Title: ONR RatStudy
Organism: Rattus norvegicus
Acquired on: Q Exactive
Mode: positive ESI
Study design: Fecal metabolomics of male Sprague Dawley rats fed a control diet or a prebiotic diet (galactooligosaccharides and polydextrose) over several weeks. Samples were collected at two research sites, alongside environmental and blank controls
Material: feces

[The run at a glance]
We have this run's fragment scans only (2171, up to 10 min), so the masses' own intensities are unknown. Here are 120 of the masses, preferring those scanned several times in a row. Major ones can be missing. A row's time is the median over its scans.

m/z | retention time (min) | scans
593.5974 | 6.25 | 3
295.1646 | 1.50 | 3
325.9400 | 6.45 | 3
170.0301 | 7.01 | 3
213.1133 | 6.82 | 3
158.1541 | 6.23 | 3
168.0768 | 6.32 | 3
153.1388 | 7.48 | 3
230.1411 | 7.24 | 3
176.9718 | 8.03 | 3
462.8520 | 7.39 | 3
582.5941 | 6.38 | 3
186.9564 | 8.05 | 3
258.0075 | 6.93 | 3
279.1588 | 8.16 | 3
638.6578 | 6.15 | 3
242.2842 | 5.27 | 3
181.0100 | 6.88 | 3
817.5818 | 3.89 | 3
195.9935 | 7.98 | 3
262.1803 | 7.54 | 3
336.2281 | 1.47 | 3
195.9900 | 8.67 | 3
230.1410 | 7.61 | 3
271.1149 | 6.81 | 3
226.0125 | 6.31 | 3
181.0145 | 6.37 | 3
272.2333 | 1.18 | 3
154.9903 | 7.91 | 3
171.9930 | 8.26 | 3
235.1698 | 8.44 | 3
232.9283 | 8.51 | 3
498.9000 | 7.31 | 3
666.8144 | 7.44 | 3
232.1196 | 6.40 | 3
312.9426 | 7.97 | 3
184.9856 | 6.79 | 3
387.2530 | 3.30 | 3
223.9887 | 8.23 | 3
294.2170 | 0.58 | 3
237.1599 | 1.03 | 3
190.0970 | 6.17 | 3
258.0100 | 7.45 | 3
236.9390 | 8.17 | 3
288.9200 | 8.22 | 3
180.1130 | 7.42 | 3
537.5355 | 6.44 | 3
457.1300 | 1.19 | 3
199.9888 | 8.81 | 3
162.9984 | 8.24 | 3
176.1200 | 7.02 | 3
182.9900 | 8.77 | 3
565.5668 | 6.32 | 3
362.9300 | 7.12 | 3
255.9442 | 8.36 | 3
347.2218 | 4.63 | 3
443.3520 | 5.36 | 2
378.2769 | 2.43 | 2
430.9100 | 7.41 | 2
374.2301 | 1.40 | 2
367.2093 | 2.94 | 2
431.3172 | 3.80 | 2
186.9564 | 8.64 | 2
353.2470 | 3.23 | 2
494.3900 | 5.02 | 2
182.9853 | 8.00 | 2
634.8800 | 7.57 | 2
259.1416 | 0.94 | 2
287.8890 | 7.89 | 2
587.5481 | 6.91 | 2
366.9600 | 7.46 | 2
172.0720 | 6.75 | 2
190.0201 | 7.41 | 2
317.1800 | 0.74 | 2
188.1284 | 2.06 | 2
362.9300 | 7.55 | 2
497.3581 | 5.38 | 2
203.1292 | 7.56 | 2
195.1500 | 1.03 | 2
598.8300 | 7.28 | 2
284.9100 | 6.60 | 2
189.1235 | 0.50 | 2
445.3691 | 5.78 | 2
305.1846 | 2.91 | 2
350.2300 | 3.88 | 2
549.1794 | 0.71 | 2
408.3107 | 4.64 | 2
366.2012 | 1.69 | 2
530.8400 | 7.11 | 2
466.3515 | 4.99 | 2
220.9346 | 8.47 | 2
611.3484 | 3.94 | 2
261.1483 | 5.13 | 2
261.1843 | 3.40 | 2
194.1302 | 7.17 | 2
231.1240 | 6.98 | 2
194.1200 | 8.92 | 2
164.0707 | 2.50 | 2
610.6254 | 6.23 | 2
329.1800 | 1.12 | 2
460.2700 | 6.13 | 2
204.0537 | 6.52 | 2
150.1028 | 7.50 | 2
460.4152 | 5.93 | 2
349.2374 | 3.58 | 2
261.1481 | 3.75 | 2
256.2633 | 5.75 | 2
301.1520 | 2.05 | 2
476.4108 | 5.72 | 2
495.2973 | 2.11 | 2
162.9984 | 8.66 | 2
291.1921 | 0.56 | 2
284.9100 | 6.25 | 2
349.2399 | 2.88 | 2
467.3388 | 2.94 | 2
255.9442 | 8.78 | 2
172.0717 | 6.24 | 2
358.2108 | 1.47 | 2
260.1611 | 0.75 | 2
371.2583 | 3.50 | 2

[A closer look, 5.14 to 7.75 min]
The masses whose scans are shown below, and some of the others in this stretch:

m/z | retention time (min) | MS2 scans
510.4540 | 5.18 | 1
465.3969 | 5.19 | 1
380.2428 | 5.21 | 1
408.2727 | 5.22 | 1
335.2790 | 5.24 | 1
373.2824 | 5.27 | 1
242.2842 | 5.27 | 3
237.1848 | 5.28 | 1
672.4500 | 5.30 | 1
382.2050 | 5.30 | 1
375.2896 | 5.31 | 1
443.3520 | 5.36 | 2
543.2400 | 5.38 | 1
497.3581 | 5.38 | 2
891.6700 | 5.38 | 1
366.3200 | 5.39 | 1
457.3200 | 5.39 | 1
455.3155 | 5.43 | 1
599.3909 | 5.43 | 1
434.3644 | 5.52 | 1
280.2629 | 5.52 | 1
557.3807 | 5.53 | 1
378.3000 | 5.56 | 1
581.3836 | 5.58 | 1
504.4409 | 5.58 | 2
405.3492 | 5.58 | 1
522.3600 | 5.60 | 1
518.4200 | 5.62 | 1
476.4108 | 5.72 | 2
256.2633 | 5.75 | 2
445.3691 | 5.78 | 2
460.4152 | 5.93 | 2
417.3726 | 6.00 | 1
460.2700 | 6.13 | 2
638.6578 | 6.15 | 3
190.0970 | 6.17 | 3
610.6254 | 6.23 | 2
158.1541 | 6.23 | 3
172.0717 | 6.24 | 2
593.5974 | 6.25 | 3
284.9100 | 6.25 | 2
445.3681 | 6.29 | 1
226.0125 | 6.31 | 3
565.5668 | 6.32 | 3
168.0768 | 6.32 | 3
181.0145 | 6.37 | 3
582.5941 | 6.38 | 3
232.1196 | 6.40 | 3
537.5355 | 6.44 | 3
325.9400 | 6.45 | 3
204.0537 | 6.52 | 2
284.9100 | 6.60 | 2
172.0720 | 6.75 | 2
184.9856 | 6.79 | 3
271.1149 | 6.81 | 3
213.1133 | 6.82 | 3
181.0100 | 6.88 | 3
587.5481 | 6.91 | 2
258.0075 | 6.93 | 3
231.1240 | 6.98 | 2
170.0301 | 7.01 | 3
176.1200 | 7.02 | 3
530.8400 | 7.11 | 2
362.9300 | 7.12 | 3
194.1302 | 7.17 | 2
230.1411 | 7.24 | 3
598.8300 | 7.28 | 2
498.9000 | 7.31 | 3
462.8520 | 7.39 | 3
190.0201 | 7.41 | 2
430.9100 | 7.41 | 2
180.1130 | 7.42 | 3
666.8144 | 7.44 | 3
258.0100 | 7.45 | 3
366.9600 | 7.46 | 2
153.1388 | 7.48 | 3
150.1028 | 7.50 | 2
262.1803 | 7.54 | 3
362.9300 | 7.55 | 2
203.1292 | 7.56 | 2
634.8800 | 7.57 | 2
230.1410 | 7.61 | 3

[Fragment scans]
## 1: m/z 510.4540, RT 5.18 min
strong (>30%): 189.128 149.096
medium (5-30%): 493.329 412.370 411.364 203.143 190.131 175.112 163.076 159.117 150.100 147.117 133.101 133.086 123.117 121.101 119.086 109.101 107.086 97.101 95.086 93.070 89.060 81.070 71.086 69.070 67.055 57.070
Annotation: By mass alone: 159.117 C12H15+, 147.117 C11H15+, 133.101 C10H13+, 123.117 C9H15+, 121.101 C9H13+, 119.086 C9H11+, 109.101 C8H13+, 107.086 C8H11+, 97.101 C7H13+, 95.086 C7H11+, 93.070 C7H9+, 89.060 C4H9O2+, 81.070 C6H9+, 71.086 C5H11+, 69.070 C5H9+, 67.055 C5H7+, 57.070 C4H9+. Candidate ion formulas, none certain: C31H60NO4+, score 0.39.

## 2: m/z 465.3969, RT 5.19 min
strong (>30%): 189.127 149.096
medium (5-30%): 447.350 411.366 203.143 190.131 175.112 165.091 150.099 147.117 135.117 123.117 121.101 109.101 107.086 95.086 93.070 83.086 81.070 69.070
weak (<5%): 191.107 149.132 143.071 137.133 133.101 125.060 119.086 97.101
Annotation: Ion C29H53O4+, likely [M+H]+ of C29H52O4; structure open. Estimated probability 0.74.
Peaks:
69.070: C5H9+
81.070: C6H9+
83.086: C6H11+
93.070: C7H9+
95.086: C7H11+
97.101: C7H13+
107.086: C8H11+
109.101: C8H13+
119.086: C9H11+
121.101: C9H13+
123.117: C9H15+
125.060: C7H9O2+
133.101: C10H13+
135.117: C10H15+
137.133: C10H17+
143.071: C7H11O3+
147.117: C11H15+
149.096: C10H13O+
149.132: C11H17+
165.091: C10H13O2+
175.112: C12H15O+
189.127: C13H17O+
191.107: C12H15O2+
203.143: C14H19O+

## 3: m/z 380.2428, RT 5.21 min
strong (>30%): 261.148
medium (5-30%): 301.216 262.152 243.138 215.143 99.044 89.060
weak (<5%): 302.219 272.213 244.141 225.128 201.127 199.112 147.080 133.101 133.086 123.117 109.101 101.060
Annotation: Ion C21H34NO5+, likely [M+NH4]+ of C21H30O5; structure open. Estimated probability 0.86.
Peaks:
99.044: C5H7O2+
147.080: C10H11O+
215.143: C15H19O+
261.148: C16H21O3+
301.216: C20H29O2+ (CH5NO3 lost)

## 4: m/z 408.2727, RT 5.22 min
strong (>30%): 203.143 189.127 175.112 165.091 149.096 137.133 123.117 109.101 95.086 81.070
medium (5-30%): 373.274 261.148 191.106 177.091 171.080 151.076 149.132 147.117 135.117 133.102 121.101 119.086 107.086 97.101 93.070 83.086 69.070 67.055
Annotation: Best ion formula, uncertain: C21H39NNaO5+. Another ion of the same compound would help confirm this. Estimated probability 0.59.
Peaks:
67.055: C5H7+
69.070: C5H9+
81.070: C6H9+
83.086: C6H11+
93.070: C7H9+
95.086: C7H11+
97.101: C7H13+
107.086: C8H11+
109.101: C8H13+
119.086: C9H11+
121.101: C9H13+
123.117: C9H15+
133.102: C10H13+
135.117: C10H15+
137.133: C10H17+
147.117: C11H15+
149.096: C10H13O+
149.132: C11H17+
151.076: C9H11O2+
165.091: C10H13O2+
171.080: C12H11O+
175.112: C12H15O+
177.091: C11H13O2+
189.127: C13H17O+
191.106: C12H15O2+
203.143: C14H19O+

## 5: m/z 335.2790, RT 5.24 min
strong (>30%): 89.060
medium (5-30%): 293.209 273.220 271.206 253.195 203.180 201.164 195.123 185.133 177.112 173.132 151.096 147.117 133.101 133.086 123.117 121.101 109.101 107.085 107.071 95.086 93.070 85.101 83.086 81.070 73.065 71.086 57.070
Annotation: Ion C18H39O5+, likely [M+H]+ of C18H38O5; structure open. Estimated probability 0.97. Likely class: Organooxygen compounds.
Peaks:
57.070: C4H9+
71.086: C5H11+
73.065: C4H9O+
81.070: C6H9+
83.086: C6H11+
85.101: C6H13+
93.070: C7H9+
95.086: C7H11+
107.071: C4H11O3+
107.085: C8H11+
109.101: C8H13+
121.101: C9H13+
123.117: C9H15+
133.101: C10H13+
147.117: C11H15+
151.096: C6H15O4+
173.132: C13H17+
195.123: C8H19O5+
203.180: C15H23+
Candidates for C18H38O5 [M+H]+, with the chance of each:
2-[2-[2-(2-decoxyethoxy)ethoxy]ethoxy]ethanol, CCCCCCCCCCOCCOCCOCCOCCO 0.49
not listed 0.51

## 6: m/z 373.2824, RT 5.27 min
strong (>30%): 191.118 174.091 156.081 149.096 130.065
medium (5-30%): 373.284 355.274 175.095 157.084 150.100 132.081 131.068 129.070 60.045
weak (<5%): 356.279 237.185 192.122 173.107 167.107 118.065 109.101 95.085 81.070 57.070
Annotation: Ion C23H37N2O2+, likely [M+H]+ of C23H36N2O2; structure open. Estimated probability 0.89.
Peaks:
60.045: C2H6NO+
129.070: C10H9+
130.065: C9H8N+
132.081: C9H10N+
149.096: C10H13O+
156.081: C11H10N+
174.091: C11H12NO+
191.118: C11H15N2O+
355.274: C23H35N2O+ (H2O lost)
373.284: C23H37N2O2+ (precursor)
Candidates for C23H36N2O2 [M+H]+, with the chance of each:
CCCCCCCCCCCC(=O)NC(CO)Cc1c[nH]c2ccccc12 (in silico) 0.21
not listed 0.79

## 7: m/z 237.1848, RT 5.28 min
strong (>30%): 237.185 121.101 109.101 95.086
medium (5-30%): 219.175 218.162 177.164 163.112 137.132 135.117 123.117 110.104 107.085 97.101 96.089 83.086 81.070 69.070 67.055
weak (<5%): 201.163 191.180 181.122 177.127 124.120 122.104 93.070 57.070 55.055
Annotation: Ion C15H25O2+, likely [M+H]+ of C15H24O2; structure open. Estimated probability 0.87.
Peaks:
67.055: C5H7+
69.070: C5H9+
81.070: C6H9+
83.086: C6H11+
93.070: C7H9+
95.086: C7H11+
97.101: C7H13+
107.085: C8H11+
109.101: C8H13+
121.101: C9H13+
123.117: C9H15+
135.117: C10H15+
137.132: C10H17+
163.112: C11H15O+ (C4H10O lost)
177.164: C13H21+ (C2H4O2 lost)
181.122: C11H17O2+ (C4H8 lost)
191.180: C14H23+ (CH2O2 lost)
201.163: C15H21+ (2 H2O lost)
219.175: C15H23O+ (H2O lost)
237.185: C15H25O2+ (precursor)

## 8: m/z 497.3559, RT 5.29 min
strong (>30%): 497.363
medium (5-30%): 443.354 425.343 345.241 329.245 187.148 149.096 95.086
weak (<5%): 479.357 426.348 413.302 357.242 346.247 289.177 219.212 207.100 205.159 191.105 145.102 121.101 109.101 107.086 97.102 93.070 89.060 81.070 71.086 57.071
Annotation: By mass alone: 145.102 C11H13+, 121.101 C9H13+, 109.101 C8H13+, 107.086 C8H11+, 97.102 C7H13+, 95.086 C7H11+, 93.070 C7H9+, 89.060 C4H9O2+, 81.070 C6H9+, 71.086 C5H11+, 57.071 C4H9+. Possible markers: 89.060 (polyethylene glycol unit).

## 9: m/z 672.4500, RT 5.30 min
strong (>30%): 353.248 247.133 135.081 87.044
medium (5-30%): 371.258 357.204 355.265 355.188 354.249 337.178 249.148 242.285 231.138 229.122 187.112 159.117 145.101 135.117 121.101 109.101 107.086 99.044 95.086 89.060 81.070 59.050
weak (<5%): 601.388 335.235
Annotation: By mass alone: 159.117 C12H15+, 145.101 C11H13+, 135.117 C10H15+, 121.101 C9H13+, 109.101 C8H13+, 107.086 C8H11+, 95.086 C7H11+, 89.060 C4H9O2+, 87.044 C4H7O2+, 81.070 C6H9+, 59.050 C3H7O+. Candidate ion formulas, none certain: C39H62NO8+, score 0.13.

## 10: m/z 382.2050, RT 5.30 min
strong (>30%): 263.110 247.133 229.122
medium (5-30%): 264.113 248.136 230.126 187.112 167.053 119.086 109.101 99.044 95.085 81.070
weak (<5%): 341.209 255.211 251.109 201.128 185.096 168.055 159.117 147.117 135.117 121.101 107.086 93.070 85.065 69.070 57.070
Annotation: Candidate ion formulas, none certain: C20H32NO4S+, score 0.61. Assuming C20H32NO4S+: assigned product ions: 263.110 C15H19O2S+, 247.133 C15H19O3+, 229.122 C15H17O2+, 201.128 C14H17O+, 187.112 C13H15O+, 167.053 C9H11OS+, 159.117 C12H15+, 147.117 C11H15+, 135.117 C10H15+, 121.101 C9H13+, 119.086 C9H11+, 109.101 C8H13+, 99.044 C5H7O2+, 95.085 C7H11+, 93.070 C7H9+, 81.070 C6H9+, 69.070 C5H9+, 57.070 C4H9+.

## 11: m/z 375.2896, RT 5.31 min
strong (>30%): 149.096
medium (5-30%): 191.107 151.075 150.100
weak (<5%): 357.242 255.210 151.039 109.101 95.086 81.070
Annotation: Best ion formula, uncertain: C24H39O3+. Estimated probability 0.89.
Peaks:
149.096: C10H13O+
151.075: C9H11O2+
191.107: C12H15O2+

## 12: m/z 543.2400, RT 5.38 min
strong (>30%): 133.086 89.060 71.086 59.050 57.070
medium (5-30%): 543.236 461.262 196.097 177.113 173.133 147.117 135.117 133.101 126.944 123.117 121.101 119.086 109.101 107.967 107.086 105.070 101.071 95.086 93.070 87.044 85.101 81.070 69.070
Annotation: By mass alone: 173.133 C13H17+, 147.117 C11H15+, 135.117 C10H15+, 133.101 C10H13+, 123.117 C9H15+, 121.101 C9H13+, 119.086 C9H11+, 109.101 C8H13+, 107.086 C8H11+, 105.070 C8H9+, 101.071 C4H9N2O+, 95.086 C7H11+, 93.070 C7H9+, 89.060 C4H9O2+, 87.044 C4H7O2+, 85.101 C6H13+, 81.070 C6H9+, 71.086 C5H11+, 69.070 C5H9+, 59.050 C3H7O+, 57.070 C4H9+. Possible markers: 89.060 (polyethylene glycol unit). Candidate ion formulas, none certain: C21H39N2O14+, score 0.20.

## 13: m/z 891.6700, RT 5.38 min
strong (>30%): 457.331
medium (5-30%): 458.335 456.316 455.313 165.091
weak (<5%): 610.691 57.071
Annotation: Best ion formula, uncertain: C54H92NaO8+. Estimated probability 0.73.
Peaks:
165.091: C10H13O2+

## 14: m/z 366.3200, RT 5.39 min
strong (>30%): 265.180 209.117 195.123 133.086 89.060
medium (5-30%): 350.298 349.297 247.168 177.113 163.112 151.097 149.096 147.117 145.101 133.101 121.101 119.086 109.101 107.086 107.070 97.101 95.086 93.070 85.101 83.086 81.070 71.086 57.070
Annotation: Ion C19H44NO5+, likely [M+NH4]+ of C19H40O5; structure open. Estimated probability 0.85. Likely class: Organooxygen compounds. A better scan would help confirm this.
Peaks:
57.070: C4H9+
71.086: C5H11+
81.070: C6H9+
83.086: C6H11+
85.101: C6H13+
93.070: C7H9+
95.086: C7H11+
97.101: C7H13+
107.070: C4H11O3+
107.086: C8H11+
109.101: C8H13+
119.086: C9H11+
121.101: C9H13+
133.101: C10H13+
145.101: C11H13+
147.117: C11H15+
149.096: C10H13O+
151.097: C6H15O4+
163.112: C11H15O+
195.123: C8H19O5+
349.297: C19H41O5+ (NH3 lost)
Candidates for C19H40O5 [M+NH4]+, with the chance of each:
2-[2-[2-(2-undecoxyethoxy)ethoxy]ethoxy]ethanol, CCCCCCCCCCCOCCOCCOCCOCCO 0.25
not listed 0.75

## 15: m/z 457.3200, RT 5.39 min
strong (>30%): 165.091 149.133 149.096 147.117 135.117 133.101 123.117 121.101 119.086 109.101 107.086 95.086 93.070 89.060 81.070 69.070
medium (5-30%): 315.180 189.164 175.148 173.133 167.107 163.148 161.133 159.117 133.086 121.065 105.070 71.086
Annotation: By mass alone: 173.133 C13H17+, 163.148 C12H19+, 161.133 C12H17+, 159.117 C12H15+, 149.133 C11H17+, 147.117 C11H15+, 135.117 C10H15+, 133.101 C10H13+, 123.117 C9H15+, 121.101 C9H13+, 119.086 C9H11+, 109.101 C8H13+, 107.086 C8H11+, 105.070 C8H9+, 95.086 C7H11+, 93.070 C7H9+, 89.060 C4H9O2+, 81.070 C6H9+, 71.086 C5H11+, 69.070 C5H9+. Possible markers: 89.060 (polyethylene glycol unit).

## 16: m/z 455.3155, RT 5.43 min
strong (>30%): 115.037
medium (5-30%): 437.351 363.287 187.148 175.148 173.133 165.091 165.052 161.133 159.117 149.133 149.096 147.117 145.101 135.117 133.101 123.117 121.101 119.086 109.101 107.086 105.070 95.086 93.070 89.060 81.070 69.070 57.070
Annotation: Composition C27H44NaO4+; not identified further. Another ion of the same compound would help confirm this. Estimated probability 0.95.
Peaks:
57.070: C4H9+
69.070: C5H9+
81.070: C6H9+
93.070: C7H9+
95.086: C7H11+
105.070: C8H9+
107.086: C8H11+
109.101: C8H13+
115.037: C3H8NaO3+
119.086: C9H11+
121.101: C9H13+
123.117: C9H15+
133.101: C10H13+
135.117: C10H15+
145.101: C11H13+
147.117: C11H15+
149.096: C10H13O+
149.133: C11H17+
159.117: C12H15+
161.133: C12H17+
165.052: C7H10NaO3+
165.091: C10H13O2+
173.133: C13H17+
175.148: C13H19+
187.148: C14H19+
363.287: C21H40NaO3+ (C6H4O lost)

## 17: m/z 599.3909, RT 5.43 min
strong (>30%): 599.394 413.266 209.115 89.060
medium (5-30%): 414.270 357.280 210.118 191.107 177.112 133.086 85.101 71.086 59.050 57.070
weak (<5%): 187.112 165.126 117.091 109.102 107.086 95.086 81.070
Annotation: Ion C34H56NaO7+, likely [M+Na]+ of C34H56O7; structure open. Estimated probability 0.95.
Peaks:
57.070: C4H9+
59.050: C3H7O+
71.086: C5H11+
81.070: C6H9+
85.101: C6H13+
109.102: C8H13+
191.107: C12H15O2+
209.115: C10H18NaO3+
357.280: C24H37O2+
599.394: C34H56NaO7+ (precursor)

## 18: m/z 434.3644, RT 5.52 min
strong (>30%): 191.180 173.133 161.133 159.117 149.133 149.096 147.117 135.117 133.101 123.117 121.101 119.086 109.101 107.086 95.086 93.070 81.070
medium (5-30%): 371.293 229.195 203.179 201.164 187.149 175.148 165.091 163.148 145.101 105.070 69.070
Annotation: Ion C27H48NO3+, likely [M+NH4]+ of C27H44O3; structure open. Estimated probability 0.94.
Peaks:
69.070: C5H9+
81.070: C6H9+
93.070: C7H9+
95.086: C7H11+
105.070: C8H9+
107.086: C8H11+
109.101: C8H13+
119.086: C9H11+
121.101: C9H13+
123.117: C9H15+
133.101: C10H13+
135.117: C10H15+
145.101: C11H13+
147.117: C11H15+
149.096: C10H13O+
149.133: C11H17+
159.117: C12H15+
161.133: C12H17+
163.148: C12H19+
165.091: C10H13O2+
173.133: C13H17+
175.148: C13H19+
187.149: C14H19+
191.180: C14H23+
201.164: C15H21+
203.179: C15H23+
229.195: C17H25+
371.293: C25H39O2+
Candidates for C27H44O3 [M+NH4]+, with the chance of each:
Calcitriol, C=C1C(=CC=C2CCCC3(C)C2CCC3C(C)CCCC(C)(C)O)CC(O)CC1O 0.11
3-Epicabraleahydroxylactone, CC1(C2CCC3(C)C2CCC2C4(C)CCC(O)C(C)(C)C4CCC23C)CCC(=O)O1 0.07
Secalciferol, C=C1CCC(O)CC1=CC=C1CCCC2(C)C1CCC2C(C)CCC(O)C(C)(C)O 0.06
CC(CCC(=O)C(C)(C)OO)C1CCC2C3CC=C4CCCCC4(C)C3CCC12C 0.03
CC1(C2CCC3(C)C4CCC5C(C)(C)C(O)CCC5(C)C4CCC23C)CCC(=O)O1 0.03
not listed 0.70

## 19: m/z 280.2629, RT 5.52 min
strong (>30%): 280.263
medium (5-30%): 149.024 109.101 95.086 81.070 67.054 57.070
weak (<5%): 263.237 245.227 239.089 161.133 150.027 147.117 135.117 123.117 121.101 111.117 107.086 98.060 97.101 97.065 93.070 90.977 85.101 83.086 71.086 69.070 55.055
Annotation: Composition C18H34NO+; not identified further. Estimated probability 0.96.
Peaks:
55.055: C4H7+
57.070: C4H9+
67.054: C5H7+
69.070: C5H9+
71.086: C5H11+
81.070: C6H9+
83.086: C6H11+
85.101: C6H13+
93.070: C7H9+
95.086: C7H11+
97.065: C6H9O+
97.101: C7H13+
98.060: C5H8NO+
107.086: C8H11+
109.101: C8H13+
111.117: C8H15+
121.101: C9H13+
123.117: C9H15+
135.117: C10H15+
147.117: C11H15+
245.227: C18H29+ (H2O + NH3 lost)
263.237: C18H31O+ (NH3 lost)
280.263: C18H34NO+ (precursor)

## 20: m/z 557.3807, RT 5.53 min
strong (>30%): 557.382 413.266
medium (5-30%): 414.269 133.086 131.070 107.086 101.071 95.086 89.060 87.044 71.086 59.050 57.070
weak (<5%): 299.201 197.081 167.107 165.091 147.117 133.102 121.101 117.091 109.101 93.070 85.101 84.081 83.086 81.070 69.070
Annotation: Ion C32H54NaO6+, likely [M+Na]+ of C32H54O6; structure open. Estimated probability 0.91.
Peaks:
57.070: C4H9+
59.050: C3H7O+
69.070: C5H9+
71.086: C5H11+
81.070: C6H9+
85.101: C6H13+
87.044: C4H7O2+
95.086: C7H11+
107.086: C8H11+
109.101: C8H13+
117.091: C6H13O2+
121.101: C9H13+
131.070: C6H11O3+
165.091: C10H13O2+
167.107: C10H15O2+
197.081: C10H13O4+
413.266: C24H38NaO4+
557.382: C32H54NaO6+ (precursor)
Candidates for C32H54O6 [M+Na]+, with the chance of each:
CCCCCCCC(=O)OC1CCC2(C)C(C1)CC(O)C1C2CC(O)C2(C)C(C(C)CCC(=O)O)CCC12 0.48
CCCCCCOC(=O)CCCC(C)(C)c1cc(O)c(C(C)(C)CCCC(=O)OCCCCCC)cc1O 0.09
not listed 0.43

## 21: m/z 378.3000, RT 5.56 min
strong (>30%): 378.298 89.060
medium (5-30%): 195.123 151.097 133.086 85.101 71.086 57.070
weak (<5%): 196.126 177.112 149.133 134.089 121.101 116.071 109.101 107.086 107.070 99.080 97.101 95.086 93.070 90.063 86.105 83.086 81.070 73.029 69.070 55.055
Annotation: Best ion formula, uncertain: C21H41NNaO3+. Another ion of the same compound would help confirm this. Estimated probability 0.60.
Peaks:
57.070: C4H9+
71.086: C5H11+
81.070: C6H9+
83.086: C6H11+
85.101: C6H13+
95.086: C7H11+
107.070: C4H11O3+
109.101: C8H13+
116.071: C5H10NO2+
378.298: C21H41NNaO3+ (precursor)

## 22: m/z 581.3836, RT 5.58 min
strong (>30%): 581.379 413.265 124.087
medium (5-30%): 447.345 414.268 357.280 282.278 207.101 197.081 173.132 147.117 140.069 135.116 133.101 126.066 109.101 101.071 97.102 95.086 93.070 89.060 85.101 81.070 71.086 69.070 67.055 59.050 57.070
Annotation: By mass alone: 147.117 C11H15+, 135.116 C10H15+, 133.101 C10H13+, 109.101 C8H13+, 101.071 C4H9N2O+, 97.102 C7H13+, 95.086 C7H11+, 93.070 C7H9+, 89.060 C4H9O2+, 85.101 C6H13+, 81.070 C6H9+, 71.086 C5H11+, 69.070 C5H9+, 67.055 C5H7+, 59.050 C3H7O+, 57.070 C4H9+. Possible markers: 89.060 (polyethylene glycol unit).

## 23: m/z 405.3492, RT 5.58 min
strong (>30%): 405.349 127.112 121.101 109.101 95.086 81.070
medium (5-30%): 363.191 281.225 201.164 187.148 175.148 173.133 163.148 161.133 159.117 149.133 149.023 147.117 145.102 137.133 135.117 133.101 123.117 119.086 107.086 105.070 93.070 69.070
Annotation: By mass alone: 173.133 C13H17+, 163.148 C12H19+, 161.133 C12H17+, 159.117 C12H15+, 149.133 C11H17+, 147.117 C11H15+, 145.102 C11H13+, 137.133 C10H17+, 135.117 C10H15+, 133.101 C10H13+, 123.117 C9H15+, 121.101 C9H13+, 119.086 C9H11+, 109.101 C8H13+, 107.086 C8H11+, 105.070 C8H9+, 95.086 C7H11+, 93.070 C7H9+, 81.070 C6H9+, 69.070 C5H9+. Candidate ion formulas, none certain: C23H50O3P+, score 0.14; C25H45N2O2+, score 0.08. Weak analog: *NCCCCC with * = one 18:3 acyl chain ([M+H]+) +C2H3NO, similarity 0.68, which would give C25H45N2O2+.

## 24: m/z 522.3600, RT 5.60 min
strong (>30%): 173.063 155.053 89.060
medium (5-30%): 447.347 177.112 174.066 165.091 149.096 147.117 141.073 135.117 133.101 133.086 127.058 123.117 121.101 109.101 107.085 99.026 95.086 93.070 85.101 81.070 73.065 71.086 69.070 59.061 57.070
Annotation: By mass alone: 147.117 C11H15+, 135.117 C10H15+, 133.101 C10H13+, 123.117 C9H15+, 121.101 C9H13+, 109.101 C8H13+, 107.085 C8H11+, 95.086 C7H11+, 93.070 C7H9+, 89.060 C4H9O2+, 85.101 C6H13+, 81.070 C6H9+, 73.065 C4H9O+, 71.086 C5H11+, 69.070 C5H9+, 59.061 C2H7N2+, 57.070 C4H9+. Possible markers: 89.060 (polyethylene glycol unit).

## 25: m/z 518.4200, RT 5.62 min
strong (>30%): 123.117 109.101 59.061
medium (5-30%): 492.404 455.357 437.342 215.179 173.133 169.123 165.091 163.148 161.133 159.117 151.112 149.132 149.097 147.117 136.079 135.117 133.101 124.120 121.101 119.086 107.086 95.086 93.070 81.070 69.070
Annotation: Ion C32H56NO4+, likely [M+NH4]+ of C32H52O4; structure open. Estimated probability 0.96.
Peaks:
69.070: C5H9+
81.070: C6H9+
93.070: C7H9+
95.086: C7H11+
107.086: C8H11+
109.101: C8H13+
119.086: C9H11+
121.101: C9H13+
123.117: C9H15+
133.101: C10H13+
135.117: C10H15+
147.117: C11H15+
149.097: C10H13O+
149.132: C11H17+
151.112: C10H15O+
159.117: C12H15+
161.133: C12H17+
163.148: C12H19+
165.091: C10H13O2+
169.123: C10H17O2+
173.133: C13H17+
215.179: C16H23+
437.342: C30H45O2+
492.404: C30H54NO4+ (C2H2 lost)

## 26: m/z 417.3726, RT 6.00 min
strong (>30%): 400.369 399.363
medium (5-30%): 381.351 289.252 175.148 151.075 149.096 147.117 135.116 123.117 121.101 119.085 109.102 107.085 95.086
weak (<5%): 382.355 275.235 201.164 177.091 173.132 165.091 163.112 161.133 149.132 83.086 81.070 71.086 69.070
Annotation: Ion C28H49O2+, likely [M+H]+ of C28H48O2; structure open. Estimated probability 0.88.
Peaks:
69.070: C5H9+
81.070: C6H9+
83.086: C6H11+
95.086: C7H11+
107.085: C8H11+
109.102: C8H13+
119.085: C9H11+
121.101: C9H13+
123.117: C9H15+
135.116: C10H15+
147.117: C11H15+
149.096: C10H13O+
151.075: C9H11O2+
163.112: C11H15O+
173.132: C13H17+
175.148: C13H19+
289.252: C20H33O+
381.351: C28H45+ (2 H2O lost)
399.363: C28H47O+ (H2O lost)
Candidates for C28H48O2 [M+H]+, with the chance of each:
CC(C)CCCC(C)C1CC(C)(O)C2C3=CCC4CC(O)CCC4(C)C3CCC12C 0.11
CC(C)CCCC(C)C1CC(O)C2(C)C3=CCC4CC(O)CCC4(C)C3CCC12C 0.05
CC(C)CCCC(C)C1CCC2C3C(CCC12C)C1(C)CCC(O)CC1=CC3(C)O 0.03
not listed 0.81

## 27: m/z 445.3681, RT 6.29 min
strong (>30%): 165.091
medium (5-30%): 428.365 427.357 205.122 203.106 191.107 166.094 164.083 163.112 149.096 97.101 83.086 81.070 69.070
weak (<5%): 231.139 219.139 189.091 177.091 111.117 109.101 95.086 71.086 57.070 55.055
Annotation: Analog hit: alpha-Tocopherol | Cc1c(C)c2c(c(C)c1O)CCC(C)(CCCC(C)CCCC(C)CCCC(C)C)O2 | [M+H]+ | delta +13.9793 | +O -H2. Ion C29H49O3+, neutral C29H48O3. Treat the relationship as a lead only.
Peaks:
55.055: C4H7+
57.070: C4H9+
69.070: C5H9+
71.086: C5H11+
81.070: C6H9+
83.086: C6H11+
95.086: C7H11+
97.101: C7H13+
109.101: C8H13+
149.096: C10H13O+
163.112: C11H15O+
165.091: C10H13O2+
177.091: C11H13O2+
189.091: C12H13O2+
191.107: C12H15O2+
205.122: C13H17O2+
219.139: C14H19O2+

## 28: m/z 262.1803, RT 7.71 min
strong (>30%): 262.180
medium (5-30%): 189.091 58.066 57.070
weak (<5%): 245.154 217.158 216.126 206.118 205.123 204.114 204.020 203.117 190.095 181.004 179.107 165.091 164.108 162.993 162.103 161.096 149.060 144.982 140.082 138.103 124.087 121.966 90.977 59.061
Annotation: Composition C16H24NO2+; not identified further. Estimated probability 1.00.
Peaks:
57.070: C4H9+
58.066: C3H8N+
149.060: C9H9O2+
179.107: C11H15O2+ (C5H9N lost)
189.091: C12H13O2+ (C4H11N lost)
205.123: C13H17O2+ (C3H7N lost)
245.154: C16H21O2+ (NH3 lost)
262.180: C16H24NO2+ (precursor)

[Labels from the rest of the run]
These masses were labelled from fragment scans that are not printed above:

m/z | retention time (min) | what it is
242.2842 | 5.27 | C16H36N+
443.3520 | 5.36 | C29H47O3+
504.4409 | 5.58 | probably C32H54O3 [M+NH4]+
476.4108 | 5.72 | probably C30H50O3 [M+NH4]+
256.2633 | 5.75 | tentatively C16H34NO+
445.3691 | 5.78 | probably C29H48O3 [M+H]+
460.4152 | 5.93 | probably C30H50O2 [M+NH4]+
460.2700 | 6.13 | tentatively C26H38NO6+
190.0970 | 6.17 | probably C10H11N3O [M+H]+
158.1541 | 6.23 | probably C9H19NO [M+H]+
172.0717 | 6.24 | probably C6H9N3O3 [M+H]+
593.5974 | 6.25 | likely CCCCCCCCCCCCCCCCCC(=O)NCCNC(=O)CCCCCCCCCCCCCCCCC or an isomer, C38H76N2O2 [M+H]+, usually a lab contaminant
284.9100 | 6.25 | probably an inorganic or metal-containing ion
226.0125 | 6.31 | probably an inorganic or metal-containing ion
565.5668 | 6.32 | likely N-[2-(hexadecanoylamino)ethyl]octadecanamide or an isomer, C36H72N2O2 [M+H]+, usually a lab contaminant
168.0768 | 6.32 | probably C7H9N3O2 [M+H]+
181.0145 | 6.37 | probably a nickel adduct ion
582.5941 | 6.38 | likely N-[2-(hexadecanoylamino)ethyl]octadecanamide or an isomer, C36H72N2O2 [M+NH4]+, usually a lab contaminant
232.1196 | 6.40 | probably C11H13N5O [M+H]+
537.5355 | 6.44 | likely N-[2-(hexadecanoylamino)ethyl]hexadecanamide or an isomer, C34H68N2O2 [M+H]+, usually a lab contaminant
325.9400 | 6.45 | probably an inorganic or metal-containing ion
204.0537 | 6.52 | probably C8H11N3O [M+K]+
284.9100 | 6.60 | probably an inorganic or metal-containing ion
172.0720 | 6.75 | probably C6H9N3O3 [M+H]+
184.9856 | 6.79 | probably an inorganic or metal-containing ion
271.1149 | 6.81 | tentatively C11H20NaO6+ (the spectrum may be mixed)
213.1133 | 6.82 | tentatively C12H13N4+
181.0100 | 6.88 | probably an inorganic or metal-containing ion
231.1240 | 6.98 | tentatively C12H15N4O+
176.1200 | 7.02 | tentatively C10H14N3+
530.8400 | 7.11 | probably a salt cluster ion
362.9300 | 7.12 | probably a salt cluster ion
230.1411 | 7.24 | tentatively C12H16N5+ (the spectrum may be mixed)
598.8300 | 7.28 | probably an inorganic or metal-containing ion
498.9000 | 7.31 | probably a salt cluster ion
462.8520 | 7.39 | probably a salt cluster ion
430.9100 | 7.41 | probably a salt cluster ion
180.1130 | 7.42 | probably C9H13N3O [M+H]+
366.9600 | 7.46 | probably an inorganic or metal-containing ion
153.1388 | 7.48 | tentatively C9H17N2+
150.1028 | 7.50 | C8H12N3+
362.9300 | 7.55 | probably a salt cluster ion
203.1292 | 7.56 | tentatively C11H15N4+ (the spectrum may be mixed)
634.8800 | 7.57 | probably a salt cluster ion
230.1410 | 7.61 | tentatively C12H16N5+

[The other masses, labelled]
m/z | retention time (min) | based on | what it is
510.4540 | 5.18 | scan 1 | unknown
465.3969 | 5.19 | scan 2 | probably C29H52O4 [M+H]+
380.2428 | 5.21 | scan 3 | probably C21H30O5 [M+NH4]+
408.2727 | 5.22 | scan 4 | tentatively C21H39NNaO5+
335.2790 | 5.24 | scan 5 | probably C18H38O5 [M+H]+
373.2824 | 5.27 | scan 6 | probably C23H36N2O2 [M+H]+
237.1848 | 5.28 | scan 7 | probably C15H24O2 [M+H]+
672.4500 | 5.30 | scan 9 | unknown
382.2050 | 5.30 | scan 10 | unknown
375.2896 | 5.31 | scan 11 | tentatively C24H39O3+
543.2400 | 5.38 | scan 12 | unknown
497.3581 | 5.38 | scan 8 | unknown
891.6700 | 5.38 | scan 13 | tentatively C54H92NaO8+
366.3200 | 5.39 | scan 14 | probably C19H40O5 [M+NH4]+
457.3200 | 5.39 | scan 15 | unknown
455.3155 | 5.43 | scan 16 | probably C27H44NaO4+
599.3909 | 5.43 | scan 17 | probably C34H56O7 [M+Na]+
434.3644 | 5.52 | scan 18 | probably C27H44O3 [M+NH4]+
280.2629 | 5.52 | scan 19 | C18H34NO+
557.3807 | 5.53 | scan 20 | probably C32H54O6 [M+Na]+
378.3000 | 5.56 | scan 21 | tentatively C21H41NNaO3+
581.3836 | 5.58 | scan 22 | unknown
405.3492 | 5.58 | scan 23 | unknown
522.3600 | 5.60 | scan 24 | unknown
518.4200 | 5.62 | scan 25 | probably C32H52O4 [M+NH4]+
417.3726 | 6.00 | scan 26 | probably C28H48O2 [M+H]+
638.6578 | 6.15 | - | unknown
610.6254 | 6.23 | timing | probably [M+NH4]+ of the molecule that gives 593.5974 (C38H76N2O2), usually a lab contaminant
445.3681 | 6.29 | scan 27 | probably C29H48O3 [M+H]+
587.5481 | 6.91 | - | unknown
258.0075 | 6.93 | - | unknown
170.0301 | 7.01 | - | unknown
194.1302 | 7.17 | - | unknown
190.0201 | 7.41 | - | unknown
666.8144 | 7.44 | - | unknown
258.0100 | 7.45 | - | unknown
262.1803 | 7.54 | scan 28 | C16H24NO2+

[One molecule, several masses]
- At 6.25 min, 2 masses probably come from one molecule, likely CCCCCCCCCCCCCCCCCC(=O)NCCNC(=O)CCCCCCCCCCCCCCCCC or an isomer (C38H76N2O2), usually a lab contaminant: 593.5974 [M+H]+ and 610.6254 [M+NH4]+.